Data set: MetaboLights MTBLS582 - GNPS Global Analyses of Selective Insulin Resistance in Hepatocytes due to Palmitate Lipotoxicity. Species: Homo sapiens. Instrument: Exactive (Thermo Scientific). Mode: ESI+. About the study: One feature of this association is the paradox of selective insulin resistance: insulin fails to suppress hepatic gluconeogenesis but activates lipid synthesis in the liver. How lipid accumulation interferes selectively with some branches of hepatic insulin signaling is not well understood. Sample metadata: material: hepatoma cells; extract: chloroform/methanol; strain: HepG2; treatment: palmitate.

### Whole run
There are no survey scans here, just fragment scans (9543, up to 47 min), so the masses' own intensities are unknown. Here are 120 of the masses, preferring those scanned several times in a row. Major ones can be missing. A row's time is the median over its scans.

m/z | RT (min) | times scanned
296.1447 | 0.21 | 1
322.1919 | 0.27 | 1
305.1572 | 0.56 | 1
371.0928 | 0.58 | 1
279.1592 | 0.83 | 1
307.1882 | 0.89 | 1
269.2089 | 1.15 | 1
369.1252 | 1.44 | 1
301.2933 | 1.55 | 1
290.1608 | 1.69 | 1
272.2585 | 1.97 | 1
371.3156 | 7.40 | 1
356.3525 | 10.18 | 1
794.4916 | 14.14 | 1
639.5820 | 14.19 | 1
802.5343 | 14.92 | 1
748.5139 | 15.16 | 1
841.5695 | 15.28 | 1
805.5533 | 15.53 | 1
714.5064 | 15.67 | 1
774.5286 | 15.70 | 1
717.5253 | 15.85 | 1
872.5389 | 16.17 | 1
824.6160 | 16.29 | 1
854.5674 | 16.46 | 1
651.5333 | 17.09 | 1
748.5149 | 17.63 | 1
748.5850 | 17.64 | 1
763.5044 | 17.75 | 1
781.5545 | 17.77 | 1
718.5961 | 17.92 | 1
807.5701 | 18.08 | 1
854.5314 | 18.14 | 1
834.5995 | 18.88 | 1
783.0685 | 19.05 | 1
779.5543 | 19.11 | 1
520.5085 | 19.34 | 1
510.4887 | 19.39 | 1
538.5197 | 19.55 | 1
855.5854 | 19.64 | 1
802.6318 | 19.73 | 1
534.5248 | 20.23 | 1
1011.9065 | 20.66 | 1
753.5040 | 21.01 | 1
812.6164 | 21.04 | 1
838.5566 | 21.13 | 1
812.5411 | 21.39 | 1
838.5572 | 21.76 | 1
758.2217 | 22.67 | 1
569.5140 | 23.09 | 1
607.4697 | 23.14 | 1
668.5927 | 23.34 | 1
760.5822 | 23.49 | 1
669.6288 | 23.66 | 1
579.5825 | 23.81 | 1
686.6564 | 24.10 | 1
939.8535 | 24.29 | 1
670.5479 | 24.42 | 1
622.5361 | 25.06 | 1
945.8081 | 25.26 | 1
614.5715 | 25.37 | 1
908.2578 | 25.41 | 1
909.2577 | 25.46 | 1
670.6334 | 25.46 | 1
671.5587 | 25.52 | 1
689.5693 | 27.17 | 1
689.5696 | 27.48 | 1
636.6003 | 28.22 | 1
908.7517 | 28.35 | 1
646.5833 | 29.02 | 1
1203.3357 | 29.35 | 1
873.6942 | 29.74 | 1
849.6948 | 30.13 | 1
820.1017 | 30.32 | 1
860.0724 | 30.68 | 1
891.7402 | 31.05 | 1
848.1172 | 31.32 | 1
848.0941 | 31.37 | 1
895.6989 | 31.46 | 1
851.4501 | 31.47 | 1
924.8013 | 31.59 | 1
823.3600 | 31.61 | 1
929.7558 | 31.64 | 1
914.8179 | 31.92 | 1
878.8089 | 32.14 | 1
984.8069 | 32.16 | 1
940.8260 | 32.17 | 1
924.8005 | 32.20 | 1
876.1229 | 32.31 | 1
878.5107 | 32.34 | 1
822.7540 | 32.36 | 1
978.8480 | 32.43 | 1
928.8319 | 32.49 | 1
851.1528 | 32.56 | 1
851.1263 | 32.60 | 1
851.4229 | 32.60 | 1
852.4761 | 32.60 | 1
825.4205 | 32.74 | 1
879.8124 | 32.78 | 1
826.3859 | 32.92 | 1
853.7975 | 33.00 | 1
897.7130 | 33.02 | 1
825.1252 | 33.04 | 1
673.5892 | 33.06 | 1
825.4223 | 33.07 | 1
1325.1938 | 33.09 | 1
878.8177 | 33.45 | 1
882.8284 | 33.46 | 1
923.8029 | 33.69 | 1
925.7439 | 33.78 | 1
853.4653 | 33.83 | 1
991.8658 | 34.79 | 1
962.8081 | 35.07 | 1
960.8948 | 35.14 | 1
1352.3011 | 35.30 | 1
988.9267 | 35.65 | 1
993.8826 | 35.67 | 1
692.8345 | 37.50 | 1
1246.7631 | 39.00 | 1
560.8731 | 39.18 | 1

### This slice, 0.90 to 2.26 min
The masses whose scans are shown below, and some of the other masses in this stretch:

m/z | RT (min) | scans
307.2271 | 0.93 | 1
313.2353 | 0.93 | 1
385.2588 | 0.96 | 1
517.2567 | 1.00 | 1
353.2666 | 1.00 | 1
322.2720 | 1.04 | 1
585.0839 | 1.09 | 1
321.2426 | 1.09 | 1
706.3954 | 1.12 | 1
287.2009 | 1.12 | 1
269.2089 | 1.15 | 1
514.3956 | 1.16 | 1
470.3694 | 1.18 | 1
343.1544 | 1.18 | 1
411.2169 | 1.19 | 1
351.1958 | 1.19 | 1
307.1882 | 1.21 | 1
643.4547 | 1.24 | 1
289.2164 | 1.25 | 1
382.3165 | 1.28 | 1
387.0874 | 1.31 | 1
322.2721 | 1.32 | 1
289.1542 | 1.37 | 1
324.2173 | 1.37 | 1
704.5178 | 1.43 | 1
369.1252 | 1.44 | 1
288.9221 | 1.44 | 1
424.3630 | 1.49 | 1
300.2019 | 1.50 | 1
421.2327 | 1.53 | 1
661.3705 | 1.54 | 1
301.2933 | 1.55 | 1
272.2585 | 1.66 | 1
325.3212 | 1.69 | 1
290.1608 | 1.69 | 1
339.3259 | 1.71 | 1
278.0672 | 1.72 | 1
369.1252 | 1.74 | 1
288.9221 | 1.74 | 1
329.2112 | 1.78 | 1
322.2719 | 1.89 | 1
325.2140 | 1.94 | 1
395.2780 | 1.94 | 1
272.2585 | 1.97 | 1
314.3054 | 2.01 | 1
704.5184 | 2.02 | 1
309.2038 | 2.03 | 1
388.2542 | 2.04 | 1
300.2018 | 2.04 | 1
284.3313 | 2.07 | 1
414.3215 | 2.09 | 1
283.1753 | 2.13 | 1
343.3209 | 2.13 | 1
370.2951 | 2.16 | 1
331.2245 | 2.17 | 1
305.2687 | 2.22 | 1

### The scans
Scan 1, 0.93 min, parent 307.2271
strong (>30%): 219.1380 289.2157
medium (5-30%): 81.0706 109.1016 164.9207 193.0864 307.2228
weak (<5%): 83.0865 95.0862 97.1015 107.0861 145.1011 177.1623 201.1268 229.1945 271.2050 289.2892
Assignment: C19H31O3+; most likely C19H30O3 as [M+H]+. No structure assigned. (p = 0.82).
Peaks: 219.1380: C14H19O2+ | 193.0864: C11H13O3+ | 109.1016: C8H13+ | 83.0865: C6H11+ | 81.0706: C6H9+

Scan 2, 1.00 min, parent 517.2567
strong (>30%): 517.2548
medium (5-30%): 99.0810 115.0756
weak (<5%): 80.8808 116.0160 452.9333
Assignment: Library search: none. No formula scored well. By mass alone: 115.0756 C6H11O2+, 99.0810 C6H11O+.

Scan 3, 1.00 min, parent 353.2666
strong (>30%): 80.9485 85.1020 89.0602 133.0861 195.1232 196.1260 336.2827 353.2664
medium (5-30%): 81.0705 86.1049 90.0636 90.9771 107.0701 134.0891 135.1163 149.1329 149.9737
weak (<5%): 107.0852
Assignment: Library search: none. No formula scored well. By mass alone: 149.1329 C11H17+, 133.0861 C6H13O3+, 89.0602 C4H9O2+, 85.1020 C6H13+, 81.0705 C6H9+.

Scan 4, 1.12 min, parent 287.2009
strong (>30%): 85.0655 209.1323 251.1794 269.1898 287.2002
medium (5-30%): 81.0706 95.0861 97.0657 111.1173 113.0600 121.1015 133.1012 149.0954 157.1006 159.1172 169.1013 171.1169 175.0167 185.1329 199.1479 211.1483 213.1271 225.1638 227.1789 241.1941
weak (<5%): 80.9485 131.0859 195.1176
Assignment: C19H27O2+; most likely C19H26O2 as [M+H]+. No structure assigned. (p = 0.84).
Peaks: 287.2002: C19H27O2+ (precursor) | 225.1638: C17H21+ | 211.1483: C16H19+ | 185.1329: C14H17+ | 171.1169: C13H15+ | 169.1013: C13H13+ | 159.1172: C12H15+ | 133.1012: C10H13+ | 131.0859: C10H11+ | 121.1015: C9H13+ | 113.0600: C6H9O2+ | 111.1173: C8H15+ | 97.0657: C6H9O+ | 95.0861: C7H11+ | 85.0655: C5H9O+ | 81.0706: C6H9+
Chance of each structure for C19H26O2 [M+H]+: CC12CCC3C(=CC=C4CC(O)CCC43C)C1CCC2=O (0.07) | 19-Nor-4-hydroxyabieta-8,11,13-trien-7-one, CC(C)c1ccc2c(c1)C(=O)CC1C(C)(O)CCCC21C (0.04) | not listed (0.89)

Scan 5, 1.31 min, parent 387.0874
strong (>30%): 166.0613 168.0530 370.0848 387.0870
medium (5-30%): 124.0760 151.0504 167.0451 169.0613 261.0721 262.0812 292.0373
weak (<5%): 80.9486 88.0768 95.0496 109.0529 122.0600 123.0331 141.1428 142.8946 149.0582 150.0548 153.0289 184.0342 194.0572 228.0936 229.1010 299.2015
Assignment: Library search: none. No formula scored well. By mass alone: 169.0613 C7H9N2O3+, 166.0613 C7H8N3O2+, 124.0760 C7H10NO+.

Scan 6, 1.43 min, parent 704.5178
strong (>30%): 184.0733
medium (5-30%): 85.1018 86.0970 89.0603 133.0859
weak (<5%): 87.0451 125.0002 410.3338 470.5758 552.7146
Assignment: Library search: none. No formula scored well. By mass alone: 89.0603 C4H9O2+, 86.0970 C5H12N+, 85.1018 C6H13+.

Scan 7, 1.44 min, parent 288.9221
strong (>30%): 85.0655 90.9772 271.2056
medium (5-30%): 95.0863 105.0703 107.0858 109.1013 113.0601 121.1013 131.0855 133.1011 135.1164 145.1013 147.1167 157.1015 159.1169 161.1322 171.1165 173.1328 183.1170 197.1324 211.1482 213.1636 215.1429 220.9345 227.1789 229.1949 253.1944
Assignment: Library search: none. No formula scored well. By mass alone: 85.0655 C5H9O+.

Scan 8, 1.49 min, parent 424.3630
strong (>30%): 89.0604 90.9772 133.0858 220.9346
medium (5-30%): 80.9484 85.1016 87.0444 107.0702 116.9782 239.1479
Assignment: Likely Laureth-5, CCCCCCCCCCCCOCCOCCOCCOCCOCCO or a close isomer (C22H46O6, [M+NH4]+). (p = 0.72). Class: Organooxygen compounds.
Peaks: 107.0702: C4H11O3+ | 87.0444: C4H7O2+ | 85.1016: C6H13+
Chance of each structure for C22H46O6 [M+NH4]+: Laureth-5, CCCCCCCCCCCCOCCOCCOCCOCCOCCO (0.23) | CCCCCCCCCCC(C)OCCOCCOCCOCCOCCO (0.17) | CCCCCCCCCC(CC)OCCOCCOCCOCCOCCO (0.09) | CCCCCCCC(CCCC)OCCOCCOCCOCCOCCO (0.04) | not listed (0.47)

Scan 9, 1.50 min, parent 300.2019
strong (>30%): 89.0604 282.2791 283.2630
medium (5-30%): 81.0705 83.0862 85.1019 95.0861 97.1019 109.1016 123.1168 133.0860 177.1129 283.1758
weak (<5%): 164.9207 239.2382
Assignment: Ion formula probably C12H30NO7+. The call may need more than this one scan. (p = 0.72).
Peaks: 283.1758: C12H27O7+ | 133.0860: C6H13O3+ | 123.1168: C9H15+ | 109.1016: C8H13+ | 97.1019: C7H13+ | 95.0861: C7H11+ | 89.0604: C4H9O2+ | 85.1019: C6H13+ | 83.0862: C6H11+ | 81.0705: C6H9+
Chance of each structure for C12H26O7 [M+NH4]+: Hexaethylene glycol, OCCOCCOCCOCCOCCOCCO (0.33) | CC(O)OCCOCCOCCOCCOCCO (0.07) | not listed (0.60)

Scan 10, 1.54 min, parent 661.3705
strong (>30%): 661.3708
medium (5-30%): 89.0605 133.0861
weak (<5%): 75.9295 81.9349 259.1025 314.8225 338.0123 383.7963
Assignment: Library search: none. No formula scored well. By mass alone: 133.0861 C6H13O3+, 89.0605 C4H9O2+.

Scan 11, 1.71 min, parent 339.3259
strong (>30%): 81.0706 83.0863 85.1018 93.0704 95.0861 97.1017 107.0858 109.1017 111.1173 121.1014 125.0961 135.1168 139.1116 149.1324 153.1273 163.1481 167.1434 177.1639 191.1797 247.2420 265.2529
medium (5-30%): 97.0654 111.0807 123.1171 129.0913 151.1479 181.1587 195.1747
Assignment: Composition C22H43O2+; not identified further. (p = 1.00). Class: Fatty Acyls.
Peaks: 265.2529: C18H33O+ | 195.1747: C13H23O+ | 181.1587: C12H21O+ | 177.1639: C13H21+ | 167.1434: C11H19O+ | 163.1481: C12H19+ | 153.1273: C10H17O+ | 151.1479: C11H19+ | 149.1324: C11H17+ | 139.1116: C9H15O+ | 135.1168: C10H15+ | 129.0913: C7H13O2+ | 125.0961: C8H13O+ | 123.1171: C9H15+ | 121.1014: C9H13+ | 111.1173: C8H15+ | 111.0807: C7H11O+ | 109.1017: C8H13+ | 107.0858: C8H11+ | 97.1017: C7H13+ | 97.0654: C6H9O+ | 95.0861: C7H11+ | 93.0704: C7H9+ | 85.1018: C6H13+ | 83.0863: C6H11+ | 81.0706: C6H9+

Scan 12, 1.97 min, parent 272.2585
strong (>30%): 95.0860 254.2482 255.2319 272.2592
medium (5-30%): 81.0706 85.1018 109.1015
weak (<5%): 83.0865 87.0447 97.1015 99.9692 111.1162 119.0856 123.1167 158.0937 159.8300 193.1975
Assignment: [M+H]+ of C16H33NO2; a weak lead is Myristoyl Ethanolamide, CCCCCCCCCCCCCC(=O)NCCO or something close to it. (p = 0.64). Class: Organonitrogen compounds.
Peaks: 272.2592: C16H34NO2+ (precursor) | 254.2482: C16H32NO+ | 123.1167: C9H15+ | 119.0856: C9H11+ | 109.1015: C8H13+ | 97.1015: C7H13+ | 95.0860: C7H11+ | 85.1018: C6H13+ | 81.0706: C6H9+

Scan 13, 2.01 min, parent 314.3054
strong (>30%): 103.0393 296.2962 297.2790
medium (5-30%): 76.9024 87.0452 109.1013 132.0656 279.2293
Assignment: C19H40NO2+; most likely C19H39NO2 as [M+H]+. No structure assigned.

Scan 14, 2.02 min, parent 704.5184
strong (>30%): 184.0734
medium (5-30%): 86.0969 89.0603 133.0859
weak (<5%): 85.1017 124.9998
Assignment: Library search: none. No formula scored well. By mass alone: 89.0603 C4H9O2+, 86.0969 C5H12N+.

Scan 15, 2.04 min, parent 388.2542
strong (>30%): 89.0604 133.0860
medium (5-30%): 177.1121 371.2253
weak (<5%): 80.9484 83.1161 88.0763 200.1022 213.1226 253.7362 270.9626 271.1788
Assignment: Likely Octaethylene glycol, OCCOCCOCCOCCOCCOCCOCCOCCO (C16H34O9, [M+NH4]+). (p = 0.90). Class: Organooxygen compounds.
Peaks: 177.1121: C8H17O4+ from *CCOCCOCCOCCO | 133.0860: C6H13O3+ from *CCOCCOCCO | 89.0604: C4H9O2+ from *CCOCCO
Chance of each structure for C16H34O9 [M+NH4]+: Octaethylene glycol, OCCOCCOCCOCCOCCOCCOCCOCCO (0.90) | not listed (0.10)

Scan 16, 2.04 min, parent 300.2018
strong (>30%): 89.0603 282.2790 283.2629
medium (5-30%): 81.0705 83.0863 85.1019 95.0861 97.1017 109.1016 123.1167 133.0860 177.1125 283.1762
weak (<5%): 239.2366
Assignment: Ion formula probably C12H30NO7+. The call may need more than this one scan.

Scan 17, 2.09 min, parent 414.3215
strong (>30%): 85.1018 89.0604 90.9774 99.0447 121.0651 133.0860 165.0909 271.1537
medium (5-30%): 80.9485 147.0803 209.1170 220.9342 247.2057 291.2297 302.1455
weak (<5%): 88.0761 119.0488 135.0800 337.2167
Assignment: C23H44NO5+; most likely C23H40O5 as [M+NH4]+. No structure assigned. (p = 0.96).
Peaks: 165.0909: C10H13O2+ | 147.0803: C10H11O+ | 121.0651: C8H9O+ | 119.0488: C8H7O+ | 99.0447: C5H7O2+ | 85.1018: C6H13+

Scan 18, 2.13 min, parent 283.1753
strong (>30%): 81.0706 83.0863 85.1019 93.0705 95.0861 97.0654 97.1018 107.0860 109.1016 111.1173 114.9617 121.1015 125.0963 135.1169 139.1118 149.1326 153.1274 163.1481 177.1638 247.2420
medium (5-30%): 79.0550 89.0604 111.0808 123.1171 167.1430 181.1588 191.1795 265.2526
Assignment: Likely Hexaethylene glycol, OCCOCCOCCOCCOCCOCCO (C12H26O7, [M+H]+). (p = 0.85).
Peaks: 167.1430: C11H19O+ | 153.1274: C10H17O+ | 149.1326: C11H17+ | 139.1118: C9H15O+ | 135.1169: C10H15+ | 125.0963: C8H13O+ | 123.1171: C9H15+ | 121.1015: C9H13+ | 111.1173: C8H15+ | 111.0808: C7H11O+ | 109.1016: C8H13+ | 107.0860: C8H11+ | 97.1018: C7H13+ | 97.0654: C6H9O+ | 95.0861: C7H11+ | 93.0705: C7H9+ | 89.0604: C4H9O2+ from *CCOCCO | 85.1019: C6H13+ | 83.0863: C6H11+ | 81.0706: C6H9+ | 79.0550: C6H7+
Chance of each structure for C12H26O7 [M+H]+: Hexaethylene glycol, OCCOCCOCCOCCOCCOCCO (0.85) | not listed (0.15)

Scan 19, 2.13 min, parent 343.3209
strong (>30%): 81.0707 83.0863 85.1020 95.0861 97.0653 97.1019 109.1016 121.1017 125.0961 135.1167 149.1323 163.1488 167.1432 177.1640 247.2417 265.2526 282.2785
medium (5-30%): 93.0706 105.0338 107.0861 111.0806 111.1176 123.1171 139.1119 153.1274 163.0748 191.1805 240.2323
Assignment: C21H43O3+; most likely C21H42O3 as [M+H]+. No structure assigned. (p = 0.98). Class: Fatty Acyls.
Peaks: 177.1640: C13H21+ | 167.1432: C11H19O+ | 163.1488: C12H19+ | 153.1274: C10H17O+ | 149.1323: C11H17+ | 139.1119: C9H15O+ | 135.1167: C10H15+ | 125.0961: C8H13O+ | 123.1171: C9H15+ | 121.1017: C9H13+ | 111.1176: C8H15+ | 111.0806: C7H11O+ | 109.1016: C8H13+ | 107.0861: C8H11+ | 97.1019: C7H13+ | 97.0653: C6H9O+ | 95.0861: C7H11+ | 93.0706: C7H9+ | 85.1020: C6H13+ | 83.0863: C6H11+ | 81.0707: C6H9+

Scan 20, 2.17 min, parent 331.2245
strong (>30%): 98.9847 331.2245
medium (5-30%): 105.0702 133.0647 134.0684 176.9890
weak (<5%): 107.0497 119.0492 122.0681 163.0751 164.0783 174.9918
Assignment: Ion formula probably C19H32NaO3+. Another ion of the same compound would help confirm this. (p = 0.59).
Peaks: 331.2245: C19H32NaO3+ (precursor) | 133.0647: C9H9O+ | 105.0702: C8H9+

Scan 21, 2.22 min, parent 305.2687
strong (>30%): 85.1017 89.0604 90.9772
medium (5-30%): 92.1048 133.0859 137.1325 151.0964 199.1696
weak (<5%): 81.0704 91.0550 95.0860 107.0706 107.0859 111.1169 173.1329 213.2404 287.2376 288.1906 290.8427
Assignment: [M+H]+ of C17H36O4; a weak lead is 2-[2-(2-undecoxyethoxy)ethoxy]ethanol, CCCCCCCCCCCOCCOCCOCCO or something close to it. (p = 0.50). Class: Organooxygen compounds.
Peaks: 151.0964: C6H15O4+ | 137.1325: C10H17+ | 91.0550: C7H7+ | 85.1017: C6H13+

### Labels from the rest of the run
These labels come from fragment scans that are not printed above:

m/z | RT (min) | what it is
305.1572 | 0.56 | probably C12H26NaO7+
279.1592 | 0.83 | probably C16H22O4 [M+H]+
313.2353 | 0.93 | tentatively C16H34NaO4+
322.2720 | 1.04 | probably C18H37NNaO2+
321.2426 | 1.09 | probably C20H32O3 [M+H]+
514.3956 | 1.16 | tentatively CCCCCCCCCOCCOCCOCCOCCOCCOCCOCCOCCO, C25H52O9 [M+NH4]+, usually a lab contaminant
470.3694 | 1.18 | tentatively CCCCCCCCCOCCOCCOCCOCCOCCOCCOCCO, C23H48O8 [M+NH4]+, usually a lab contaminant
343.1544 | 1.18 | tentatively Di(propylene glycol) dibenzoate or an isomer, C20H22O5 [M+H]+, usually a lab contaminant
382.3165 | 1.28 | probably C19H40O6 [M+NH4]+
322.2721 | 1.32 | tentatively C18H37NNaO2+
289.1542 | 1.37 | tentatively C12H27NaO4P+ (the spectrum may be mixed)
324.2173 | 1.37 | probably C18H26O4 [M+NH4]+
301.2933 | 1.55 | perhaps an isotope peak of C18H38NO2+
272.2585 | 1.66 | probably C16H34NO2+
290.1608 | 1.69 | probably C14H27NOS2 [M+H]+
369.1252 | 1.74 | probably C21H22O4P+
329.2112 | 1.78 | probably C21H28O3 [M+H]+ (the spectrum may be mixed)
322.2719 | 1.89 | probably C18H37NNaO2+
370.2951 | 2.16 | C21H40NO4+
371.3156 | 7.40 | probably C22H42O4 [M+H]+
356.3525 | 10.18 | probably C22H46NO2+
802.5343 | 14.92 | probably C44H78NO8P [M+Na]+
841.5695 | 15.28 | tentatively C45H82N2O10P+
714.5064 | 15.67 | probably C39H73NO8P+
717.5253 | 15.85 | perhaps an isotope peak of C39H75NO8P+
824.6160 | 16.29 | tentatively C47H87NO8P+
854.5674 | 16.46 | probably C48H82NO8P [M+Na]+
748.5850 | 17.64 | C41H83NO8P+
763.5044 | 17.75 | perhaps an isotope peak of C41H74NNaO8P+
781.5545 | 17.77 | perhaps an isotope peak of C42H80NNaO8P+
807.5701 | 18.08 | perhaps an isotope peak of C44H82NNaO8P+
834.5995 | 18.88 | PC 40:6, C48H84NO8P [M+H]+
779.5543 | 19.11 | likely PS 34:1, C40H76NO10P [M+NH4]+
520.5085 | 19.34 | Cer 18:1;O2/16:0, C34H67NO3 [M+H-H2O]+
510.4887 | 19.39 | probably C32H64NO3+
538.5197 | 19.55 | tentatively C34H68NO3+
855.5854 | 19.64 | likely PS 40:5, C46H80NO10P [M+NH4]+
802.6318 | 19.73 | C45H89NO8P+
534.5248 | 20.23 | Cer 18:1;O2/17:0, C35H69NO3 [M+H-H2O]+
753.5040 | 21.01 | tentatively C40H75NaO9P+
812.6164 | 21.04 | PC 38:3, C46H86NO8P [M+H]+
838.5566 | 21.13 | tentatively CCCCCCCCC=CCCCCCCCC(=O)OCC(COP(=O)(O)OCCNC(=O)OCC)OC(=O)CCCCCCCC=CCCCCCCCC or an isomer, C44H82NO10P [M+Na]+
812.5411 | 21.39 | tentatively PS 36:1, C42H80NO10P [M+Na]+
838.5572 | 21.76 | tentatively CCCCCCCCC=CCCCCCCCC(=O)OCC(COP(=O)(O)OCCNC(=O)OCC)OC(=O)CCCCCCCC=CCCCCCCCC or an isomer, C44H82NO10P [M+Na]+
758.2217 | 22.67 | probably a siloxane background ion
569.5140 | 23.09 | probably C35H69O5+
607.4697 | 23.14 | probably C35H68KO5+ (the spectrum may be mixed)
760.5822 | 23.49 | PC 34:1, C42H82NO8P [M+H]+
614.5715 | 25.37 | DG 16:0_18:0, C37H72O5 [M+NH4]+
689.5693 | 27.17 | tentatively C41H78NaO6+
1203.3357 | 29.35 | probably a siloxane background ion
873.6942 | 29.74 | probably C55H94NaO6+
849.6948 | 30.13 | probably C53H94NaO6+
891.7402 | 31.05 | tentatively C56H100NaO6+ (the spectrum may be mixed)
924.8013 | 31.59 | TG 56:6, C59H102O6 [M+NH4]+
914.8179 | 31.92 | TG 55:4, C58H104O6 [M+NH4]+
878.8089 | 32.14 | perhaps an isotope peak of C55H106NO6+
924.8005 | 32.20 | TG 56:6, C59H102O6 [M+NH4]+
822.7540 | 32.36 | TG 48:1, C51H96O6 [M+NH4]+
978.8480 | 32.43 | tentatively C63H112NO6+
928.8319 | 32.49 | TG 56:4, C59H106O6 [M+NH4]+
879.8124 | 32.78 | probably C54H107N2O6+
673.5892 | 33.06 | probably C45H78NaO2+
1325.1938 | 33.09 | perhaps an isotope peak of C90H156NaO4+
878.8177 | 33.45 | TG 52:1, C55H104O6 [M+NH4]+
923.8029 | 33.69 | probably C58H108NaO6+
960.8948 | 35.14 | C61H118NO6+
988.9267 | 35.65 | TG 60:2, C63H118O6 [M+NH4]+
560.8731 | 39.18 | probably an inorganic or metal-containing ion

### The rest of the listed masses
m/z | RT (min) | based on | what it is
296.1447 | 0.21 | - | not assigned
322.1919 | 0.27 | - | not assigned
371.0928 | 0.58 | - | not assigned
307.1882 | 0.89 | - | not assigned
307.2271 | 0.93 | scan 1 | probably C19H30O3 [M+H]+
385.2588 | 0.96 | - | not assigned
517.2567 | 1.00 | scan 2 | not assigned
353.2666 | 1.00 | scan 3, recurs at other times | not assigned (perhaps background, or a peak's tail)
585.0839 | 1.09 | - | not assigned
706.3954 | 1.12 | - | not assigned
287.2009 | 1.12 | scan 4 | probably C19H26O2 [M+H]+
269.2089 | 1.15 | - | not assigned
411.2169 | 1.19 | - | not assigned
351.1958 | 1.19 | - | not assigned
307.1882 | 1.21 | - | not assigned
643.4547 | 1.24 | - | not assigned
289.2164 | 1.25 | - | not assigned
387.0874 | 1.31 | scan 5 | not assigned
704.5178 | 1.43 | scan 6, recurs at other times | not assigned (perhaps background, or a peak's tail)
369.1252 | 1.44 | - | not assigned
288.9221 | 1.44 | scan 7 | not assigned
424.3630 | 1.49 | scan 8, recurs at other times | likely Laureth-5 or an isomer, C22H46O6 [M+NH4]+, usually a lab contaminant (perhaps background, or a peak's tail)
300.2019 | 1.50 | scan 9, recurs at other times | tentatively C12H30NO7+ (perhaps background, or a peak's tail)
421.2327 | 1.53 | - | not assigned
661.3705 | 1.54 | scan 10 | not assigned
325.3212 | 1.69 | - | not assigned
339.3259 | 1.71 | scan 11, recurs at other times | C22H43O2+ (perhaps background, or a peak's tail)
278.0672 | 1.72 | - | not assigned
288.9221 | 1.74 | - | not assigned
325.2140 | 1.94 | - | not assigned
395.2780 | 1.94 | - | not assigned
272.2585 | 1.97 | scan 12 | tentatively Myristoyl Ethanolamide or an isomer, C16H33NO2 [M+H]+
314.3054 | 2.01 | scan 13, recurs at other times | probably C19H39NO2 [M+H]+ (perhaps background, or a peak's tail)
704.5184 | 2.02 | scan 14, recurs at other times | not assigned (perhaps background, or a peak's tail)
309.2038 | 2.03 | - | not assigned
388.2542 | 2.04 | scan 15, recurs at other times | likely Octaethylene glycol, C16H34O9 [M+NH4]+, usually a lab contaminant (perhaps background, or a peak's tail)
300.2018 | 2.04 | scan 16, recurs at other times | tentatively C12H30NO7+ (perhaps background, or a peak's tail)
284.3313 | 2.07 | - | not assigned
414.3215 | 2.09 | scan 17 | probably C23H40O5 [M+NH4]+
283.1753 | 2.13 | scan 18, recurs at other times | likely Hexaethylene glycol, C12H26O7 [M+H]+, usually a lab contaminant (perhaps background, or a peak's tail)
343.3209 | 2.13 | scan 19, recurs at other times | probably C21H42O3 [M+H]+ (perhaps background, or a peak's tail)
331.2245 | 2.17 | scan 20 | tentatively C19H32NaO3+
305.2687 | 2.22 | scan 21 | tentatively 2-[2-(2-undecoxyethoxy)ethoxy]ethanol or an isomer, C17H36O4 [M+H]+, usually a lab contaminant
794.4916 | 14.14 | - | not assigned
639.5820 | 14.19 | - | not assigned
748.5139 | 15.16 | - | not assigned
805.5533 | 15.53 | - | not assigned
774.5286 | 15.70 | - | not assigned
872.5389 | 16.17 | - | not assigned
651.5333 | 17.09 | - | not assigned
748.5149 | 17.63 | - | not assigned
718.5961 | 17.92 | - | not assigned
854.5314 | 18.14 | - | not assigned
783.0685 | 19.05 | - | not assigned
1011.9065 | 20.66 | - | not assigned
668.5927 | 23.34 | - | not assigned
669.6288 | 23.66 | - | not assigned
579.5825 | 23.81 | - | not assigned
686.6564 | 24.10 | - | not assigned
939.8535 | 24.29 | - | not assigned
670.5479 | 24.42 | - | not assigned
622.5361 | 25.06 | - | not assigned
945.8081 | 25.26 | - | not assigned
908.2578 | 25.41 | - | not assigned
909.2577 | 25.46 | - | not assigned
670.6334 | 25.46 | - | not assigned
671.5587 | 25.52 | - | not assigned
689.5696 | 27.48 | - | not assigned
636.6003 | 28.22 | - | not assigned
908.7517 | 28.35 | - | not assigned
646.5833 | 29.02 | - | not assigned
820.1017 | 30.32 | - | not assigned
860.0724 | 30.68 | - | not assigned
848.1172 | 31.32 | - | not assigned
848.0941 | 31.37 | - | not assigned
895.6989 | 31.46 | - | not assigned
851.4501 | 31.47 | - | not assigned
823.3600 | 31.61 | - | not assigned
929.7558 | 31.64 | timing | probably [M+Na]+ of the molecule that gives 924.8013 (TG 56:6)
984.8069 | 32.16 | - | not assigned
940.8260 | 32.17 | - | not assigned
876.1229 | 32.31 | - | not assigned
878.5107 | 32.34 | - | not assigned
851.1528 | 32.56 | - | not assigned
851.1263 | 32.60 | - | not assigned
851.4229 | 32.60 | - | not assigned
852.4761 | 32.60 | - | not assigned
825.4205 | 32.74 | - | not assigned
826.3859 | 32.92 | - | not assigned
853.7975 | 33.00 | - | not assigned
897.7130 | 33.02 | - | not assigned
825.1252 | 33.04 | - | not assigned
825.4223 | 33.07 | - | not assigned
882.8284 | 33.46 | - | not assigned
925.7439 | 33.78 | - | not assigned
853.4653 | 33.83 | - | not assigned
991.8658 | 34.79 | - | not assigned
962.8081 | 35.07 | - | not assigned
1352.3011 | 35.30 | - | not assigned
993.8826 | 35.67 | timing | probably [M+Na]+ of the molecule that gives 988.9267 (TG 60:2)
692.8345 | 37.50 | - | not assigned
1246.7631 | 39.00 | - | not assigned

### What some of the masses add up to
- At 31.59 min, 2 masses probably come from one molecule, TG 56:6 (C59H102O6): 924.8013 [M+NH4]+ and 929.7558 [M+Na]+.
- At 35.65 min, 2 masses probably come from one molecule, TG 60:2 (C63H118O6): 988.9267 [M+NH4]+ and 993.8826 [M+Na]+.